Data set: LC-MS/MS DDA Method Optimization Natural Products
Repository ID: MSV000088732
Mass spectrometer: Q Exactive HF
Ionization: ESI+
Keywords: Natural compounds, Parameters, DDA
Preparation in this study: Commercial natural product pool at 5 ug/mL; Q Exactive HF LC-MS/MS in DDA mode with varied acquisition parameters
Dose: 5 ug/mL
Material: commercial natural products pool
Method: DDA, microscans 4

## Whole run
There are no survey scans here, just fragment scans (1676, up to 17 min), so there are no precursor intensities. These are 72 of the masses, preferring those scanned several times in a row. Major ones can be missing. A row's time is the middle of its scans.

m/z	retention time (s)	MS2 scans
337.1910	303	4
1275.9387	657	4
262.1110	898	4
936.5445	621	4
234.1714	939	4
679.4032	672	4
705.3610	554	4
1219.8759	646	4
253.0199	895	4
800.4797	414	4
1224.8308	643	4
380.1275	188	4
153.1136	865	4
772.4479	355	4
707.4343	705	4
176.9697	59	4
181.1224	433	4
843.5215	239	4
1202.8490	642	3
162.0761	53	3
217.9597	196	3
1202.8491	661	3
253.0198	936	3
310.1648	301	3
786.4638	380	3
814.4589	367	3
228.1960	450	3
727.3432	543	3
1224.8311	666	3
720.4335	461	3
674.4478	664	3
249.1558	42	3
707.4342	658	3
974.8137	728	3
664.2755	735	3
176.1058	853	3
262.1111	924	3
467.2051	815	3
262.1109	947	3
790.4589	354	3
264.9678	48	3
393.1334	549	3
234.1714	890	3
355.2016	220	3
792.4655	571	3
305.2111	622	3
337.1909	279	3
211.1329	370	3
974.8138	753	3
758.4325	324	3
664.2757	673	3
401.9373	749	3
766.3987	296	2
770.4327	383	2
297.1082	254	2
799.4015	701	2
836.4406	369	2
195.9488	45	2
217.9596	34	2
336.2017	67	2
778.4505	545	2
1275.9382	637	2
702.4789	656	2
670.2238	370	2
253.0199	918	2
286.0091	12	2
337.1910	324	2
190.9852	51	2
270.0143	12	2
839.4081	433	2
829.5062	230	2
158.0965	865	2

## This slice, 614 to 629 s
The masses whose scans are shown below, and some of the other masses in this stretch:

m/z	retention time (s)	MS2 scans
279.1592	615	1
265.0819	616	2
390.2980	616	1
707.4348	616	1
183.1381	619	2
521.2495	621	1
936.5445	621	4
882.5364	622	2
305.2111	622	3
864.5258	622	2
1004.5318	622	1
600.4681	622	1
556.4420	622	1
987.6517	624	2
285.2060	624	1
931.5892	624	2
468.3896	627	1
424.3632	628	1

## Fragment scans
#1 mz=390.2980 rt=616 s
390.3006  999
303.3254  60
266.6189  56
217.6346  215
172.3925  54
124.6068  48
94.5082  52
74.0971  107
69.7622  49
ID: Tentative composition C24H40NO3+.

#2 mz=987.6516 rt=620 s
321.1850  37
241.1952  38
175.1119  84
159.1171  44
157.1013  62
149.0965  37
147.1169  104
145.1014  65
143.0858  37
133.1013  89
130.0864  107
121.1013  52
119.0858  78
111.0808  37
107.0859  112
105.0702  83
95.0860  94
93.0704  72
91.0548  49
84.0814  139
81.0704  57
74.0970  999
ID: Tentatively CCOC1CCC(CC(C)C2CC(=O)C(C)C=C(C)C(OCC)C(OC)C(=O)C(C)CC(C)C=CC=CC=C(C)C(OC)CC3CCC(C)C(O)(O3)C(=O)C(=O)N3CCCCC3C(=O)O2)CC1OC or a related isomer (C55H87NO13, [M+NH4]+). (p = 0.52).
Peak assignments: 175.1119 = C12H15O+ | 159.1171 = C12H15+ | 157.1013 = C12H13+ | 147.1169 = C11H15+ | 145.1014 = C11H13+ | 133.1013 = C10H13+ | 130.0864 = C6H12NO2+ | 121.1013 = C9H13+ | 119.0858 = C9H11+ | 107.0859 = C8H11+ | 105.0702 = C8H9+ | 95.0860 = C7H11+ | 93.0704 = C7H9+ | 91.0548 = C7H7+ | 84.0814 = C5H10N+ | 81.0704 = C6H9+ | 74.0970 = C4H12N+
Structure candidates for C55H87NO13 [M+NH4]+, most likely first: CCCCOC1CCC(CC(C)C2CC(=O)C(C)C=C(C)C(O)C(OC)C(=O)C(C)CC(C)C=CC=CC=C(C)C(OC)CC3CCC(C)C(O)(O3)C(=O)C(=O)N3CCCCC3C(=O)O2)CC1OC (0.06) | CCOC1CCC(CC(C)C2CC(=O)C(C)C=C(C)C(OCC)C(OC)C(=O)C(C)CC(C)C=CC=CC=C(C)C(OC)CC3CCC(C)C(O)(O3)C(=O)C(=O)N3CCCCC3C(=O)O2)CC1OC (0.06) | C=C1C(C)CC(C)C=CC=CC=C(C)C(OC)CC2CCC(C)C(O)(O2)C(=O)C(=O)N2CCCCC2C(=O)OC(C(C)CC2CCC(OCCOC)C(OC)C2)CC(=O)C(C)C=C(C)C(O)C1OC (0.05) | CCCOC1CCC(CC(C)C2CC(=O)C(C)C=C(C)C(OC)C(OC)C(=O)C(C)CC(C)C=CC=CC=C(C)C(OC)CC3CCC(C)C(O)(O3)C(=O)C(=O)N3CCCCC3C(=O)O2)CC1OC (0.04) | other (0.79)

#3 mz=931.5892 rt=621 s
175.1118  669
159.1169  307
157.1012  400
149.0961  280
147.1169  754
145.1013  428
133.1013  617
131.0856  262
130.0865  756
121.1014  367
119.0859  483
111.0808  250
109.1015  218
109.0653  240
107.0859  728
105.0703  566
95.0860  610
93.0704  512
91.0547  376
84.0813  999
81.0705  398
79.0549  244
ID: Likely Rapamycin, COC1CC2CCC(C)C(O)(O2)C(=O)C(=O)N2CCCCC2C(=O)OC(C(C)CC2CCC(O)C(OC)C2)CC(=O)C(C)C=C(C)C(O)C(OC)C(=O)C(C)CC(C)C=CC=CC=C1C (C51H79NO13, [M+NH4]+). (p = 0.78). Likely class: Peptidomimetics.
Peak assignments: 175.1118 = C12H15O+ | 159.1169 = C12H15+ | 157.1012 = C12H13+ | 149.0961 = C10H13O+ | 147.1169 = C11H15+ | 145.1013 = C11H13+ | 133.1013 = C10H13+ | 131.0856 = C10H11+ | 130.0865 = C6H12NO2+ | 121.1014 = C9H13+ | 119.0859 = C9H11+ | 111.0808 = C7H11O+ | 109.1015 = C8H13+ | 109.0653 = C7H9O+ | 107.0859 = C8H11+ | 105.0703 = C8H9+ | 95.0860 = C7H11+ | 93.0704 = C7H9+ | 91.0547 = C7H7+ | 84.0813 = C5H10N+ tetrahydropyridinium (piperidine type) | 81.0705 = C6H9+ | 79.0549 = C6H7+
Structure candidates for C51H79NO13 [M+NH4]+, most likely first: Rapamycin, COC1CC2CCC(C)C(O)(O2)C(=O)C(=O)N2CCCCC2C(=O)OC(C(C)CC2CCC(O)C(OC)C2)CC(=O)C(C)C=C(C)C(O)C(OC)C(=O)C(C)CC(C)C=CC=CC=C1C (0.78) | Seco Rapamycin, COC(CC1CCC(C)C(O)(C(=O)C(=O)N2CCCCC2C(=O)O)O1)C(C)=CC=CC=CC(C)CC(C)C(=O)C(OC)C(O)C(C)=CC(C)C(=O)C=CC(C)CC1CCC(O)C(OC)C1 (0.04) | other (0.18)

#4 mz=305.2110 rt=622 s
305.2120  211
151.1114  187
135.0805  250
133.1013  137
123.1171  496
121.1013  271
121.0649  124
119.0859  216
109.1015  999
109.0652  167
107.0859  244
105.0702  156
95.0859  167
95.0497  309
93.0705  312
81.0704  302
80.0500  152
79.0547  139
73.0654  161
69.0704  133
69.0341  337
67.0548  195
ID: Ion C19H29O3+, likely [M+H]+ of C19H28O3; structure open. (p = 0.76).
Peak assignments: 305.2120 = C19H29O3+ precursor | 151.1114 = C10H15O+ | 135.0805 = C9H11O+ | 133.1013 = C10H13+ | 123.1171 = C9H15+ | 121.1013 = C9H13+ | 121.0649 = C8H9O+ | 119.0859 = C9H11+ | 109.1015 = C8H13+ | 109.0652 = C7H9O+ | 107.0859 = C8H11+ | 105.0702 = C8H9+ | 95.0859 = C7H11+ | 95.0497 = C6H7O+ | 93.0705 = C7H9+ | 81.0704 = C6H9+ | 79.0547 = C6H7+ | 73.0654 = C4H9O+ | 69.0704 = C5H9+ | 69.0341 = C4H5O+ | 67.0548 = C5H7+

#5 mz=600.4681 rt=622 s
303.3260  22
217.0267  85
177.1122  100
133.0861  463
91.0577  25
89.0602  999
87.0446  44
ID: Likely Polidocanol, CCCCCCCCCCCCOCCOCCOCCOCCOCCOCCOCCOCCOCCO or a close isomer (C30H62O10, [M+NH4]+). (p = 0.85). Likely class: Organooxygen compounds.
Peak assignments: 177.1122 = C8H17O4+ | 133.0861 = C6H13O3+ | 89.0602 = C4H9O2+ | 87.0446 = C4H7O2+

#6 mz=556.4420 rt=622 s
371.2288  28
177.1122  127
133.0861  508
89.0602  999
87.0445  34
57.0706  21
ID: Likely Octaethylene glycol monododecyl ether, CCCCCCCCCCCCOCCOCCOCCOCCOCCOCCOCCOCCO or a close isomer (C28H58O9, [M+NH4]+). (p = 0.71). Likely class: Organooxygen compounds.
Peak assignments: 177.1122 = C8H17O4+ | 133.0861 = C6H13O3+ | 89.0602 = C4H9O2+

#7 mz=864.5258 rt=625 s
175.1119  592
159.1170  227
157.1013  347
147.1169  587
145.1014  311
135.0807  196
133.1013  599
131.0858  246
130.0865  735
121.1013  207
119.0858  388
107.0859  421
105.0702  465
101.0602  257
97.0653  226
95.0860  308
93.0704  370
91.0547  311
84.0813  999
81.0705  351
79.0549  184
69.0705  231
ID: Tentative composition C50H74NO11+. (p = 0.69).
Peak assignments: 175.1119 = C12H15O+ | 159.1170 = C12H15+ | 157.1013 = C12H13+ | 147.1169 = C11H15+ | 145.1014 = C11H13+ | 135.0807 = C9H11O+ | 133.1013 = C10H13+ | 131.0858 = C10H11+ | 130.0865 = C6H12NO2+ | 121.1013 = C9H13+ | 119.0858 = C9H11+ | 107.0859 = C8H11+ | 105.0702 = C8H9+ | 101.0602 = C5H9O2+ | 97.0653 = C6H9O+ | 95.0860 = C7H11+ | 93.0704 = C7H9+ | 91.0547 = C7H7+ | 84.0813 = C5H10N+ | 81.0705 = C6H9+ | 79.0549 = C6H7+ | 69.0705 = C5H9+
Structure candidates for C50H77NO13 [M+H-2H2O]+, most likely first: COC1CC(CC(C)C2CC(=O)C(C)C=C(C)C(O)C(OC)C(=O)C(C)CC(C)C=CC=CC=C(C)C(O)CC3CCC(C)C(O)(O3)C(=O)C(=O)N3CCCCC3C(=O)O2)CCC1O (0.17) | 41-O-demethylrapamycin, COC1CC2CCC(C)C(O)(O2)C(=O)C(=O)N2CCCCC2C(=O)OC(C(C)CC2CCC(O)C(O)C2)CC(=O)C(C)C=C(C)C(O)C(OC)C(=O)C(C)CC(C)C=CC=CC=C1C (0.03) | other (0.80)

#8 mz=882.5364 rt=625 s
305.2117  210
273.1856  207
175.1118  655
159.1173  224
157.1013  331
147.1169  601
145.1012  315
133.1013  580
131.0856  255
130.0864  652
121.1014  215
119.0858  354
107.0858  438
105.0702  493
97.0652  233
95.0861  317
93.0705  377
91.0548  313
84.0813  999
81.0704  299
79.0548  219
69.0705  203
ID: Tentative composition C50H76NO12+. (p = 0.81).
Peak assignments: 305.2117 = C19H29O3+ | 273.1856 = C18H25O2+ | 175.1118 = C12H15O+ | 159.1173 = C12H15+ | 157.1013 = C12H13+ | 147.1169 = C11H15+ | 145.1012 = C11H13+ | 133.1013 = C10H13+ | 131.0856 = C10H11+ | 130.0864 = C6H12NO2+ | 121.1014 = C9H13+ | 119.0858 = C9H11+ | 107.0858 = C8H11+ | 105.0702 = C8H9+ | 97.0652 = C6H9O+ | 95.0861 = C7H11+ | 93.0705 = C7H9+ | 91.0548 = C7H7+ | 84.0813 = C5H10N+ | 81.0704 = C6H9+ | 79.0548 = C6H7+ | 69.0705 = C5H9+
Structure candidates, most likely first: COC1CC(CC(C)C2CC(=O)C(C)=CC(C)C(O)C(OC)C(=O)C(C)CC(C)C=CC=CC=C(C)C(O)CC3CCC(C)C(O)(O3)C(=O)C(=O)N3CCCCC3C(=O)O2)CCC1O as [M+H-H2O]+ (0.18) | COC1CC(CC(C)C2CC(=O)C(C)C=C(C)C(O)C(OC)C(=O)C(C)CC(C)C=CC=CC=C(C)C=CC3CCC(C)C(O)(O3)C(=O)C(=O)N3CCCCC3C(=O)O2)CCC1O as [M+H]+ (0.05) | 41-O-demethylrapamycin, COC1CC2CCC(C)C(O)(O2)C(=O)C(=O)N2CCCCC2C(=O)OC(C(C)CC2CCC(O)C(O)C2)CC(=O)C(C)C=C(C)C(O)C(OC)C(=O)C(C)CC(C)C=CC=CC=C1C as [M+H-H2O]+ (0.03) | other (0.74)

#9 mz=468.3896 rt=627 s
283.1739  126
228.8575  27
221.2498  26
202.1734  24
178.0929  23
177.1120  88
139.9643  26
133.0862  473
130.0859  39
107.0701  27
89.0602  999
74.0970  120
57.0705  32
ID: Ion C24H54NO7+, likely [M+NH4]+ of C24H50O7; structure open. (p = 0.87). Likely class: Organooxygen compounds.
Structure candidates for C24H50O7 [M+NH4]+, most likely first: Hexaethylene glycol monododecyl ether, CCCCCCCCCCCCOCCOCCOCCOCCOCCOCCO (0.15) | CCCCCCCCCCC(C)OCCOCCOCCOCCOCCOCCO (in silico) (0.05) | CCCCCCCC(CCCC)OCCOCCOCCOCCOCCOCCO (0.04) | other (0.76)

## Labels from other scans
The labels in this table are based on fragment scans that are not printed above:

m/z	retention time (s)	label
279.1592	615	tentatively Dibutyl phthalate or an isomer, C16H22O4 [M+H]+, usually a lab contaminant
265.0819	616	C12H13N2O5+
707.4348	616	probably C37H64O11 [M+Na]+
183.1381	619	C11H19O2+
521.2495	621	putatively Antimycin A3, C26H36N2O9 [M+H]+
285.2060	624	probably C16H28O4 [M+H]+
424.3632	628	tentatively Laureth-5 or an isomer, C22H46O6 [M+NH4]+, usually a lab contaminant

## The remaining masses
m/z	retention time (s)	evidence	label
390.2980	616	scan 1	tentatively C24H40NO3+
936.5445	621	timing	probably [M+Na]+ of the molecule that gives 931.5892 (likely Rapamycin)
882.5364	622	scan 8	tentatively C50H76NO12+
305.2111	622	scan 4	probably C19H28O3 [M+H]+
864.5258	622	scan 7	tentatively C50H74NO11+
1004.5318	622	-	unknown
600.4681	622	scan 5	likely Polidocanol or an isomer, C30H62O10 [M+NH4]+, usually a lab contaminant
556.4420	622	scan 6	likely Octaethylene glycol monododecyl ether or an isomer, C28H58O9 [M+NH4]+, usually a lab contaminant
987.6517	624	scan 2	tentatively CCOC1CCC(CC(C)C2CC(=O)C(C)C=C(C)C(OCC)C(OC)C(=O)C(C)CC(C)C=CC=CC=C(C)C(OC)CC3CCC(C)C(O)(O3)C(=O)C(=O)N3CCCCC3C(=O)O2)CC1OC or an isomer, C55H87NO13 [M+NH4]+
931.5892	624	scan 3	likely Rapamycin, C51H79NO13 [M+NH4]+
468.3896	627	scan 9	probably C24H50O7 [M+NH4]+, in a PEG-type series, so probably a contaminant

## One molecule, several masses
- At 624 s, 2 masses probably come from one molecule, likely Rapamycin (C51H79NO13): 931.5892 [M+NH4]+ and 936.5445 [M+Na]+.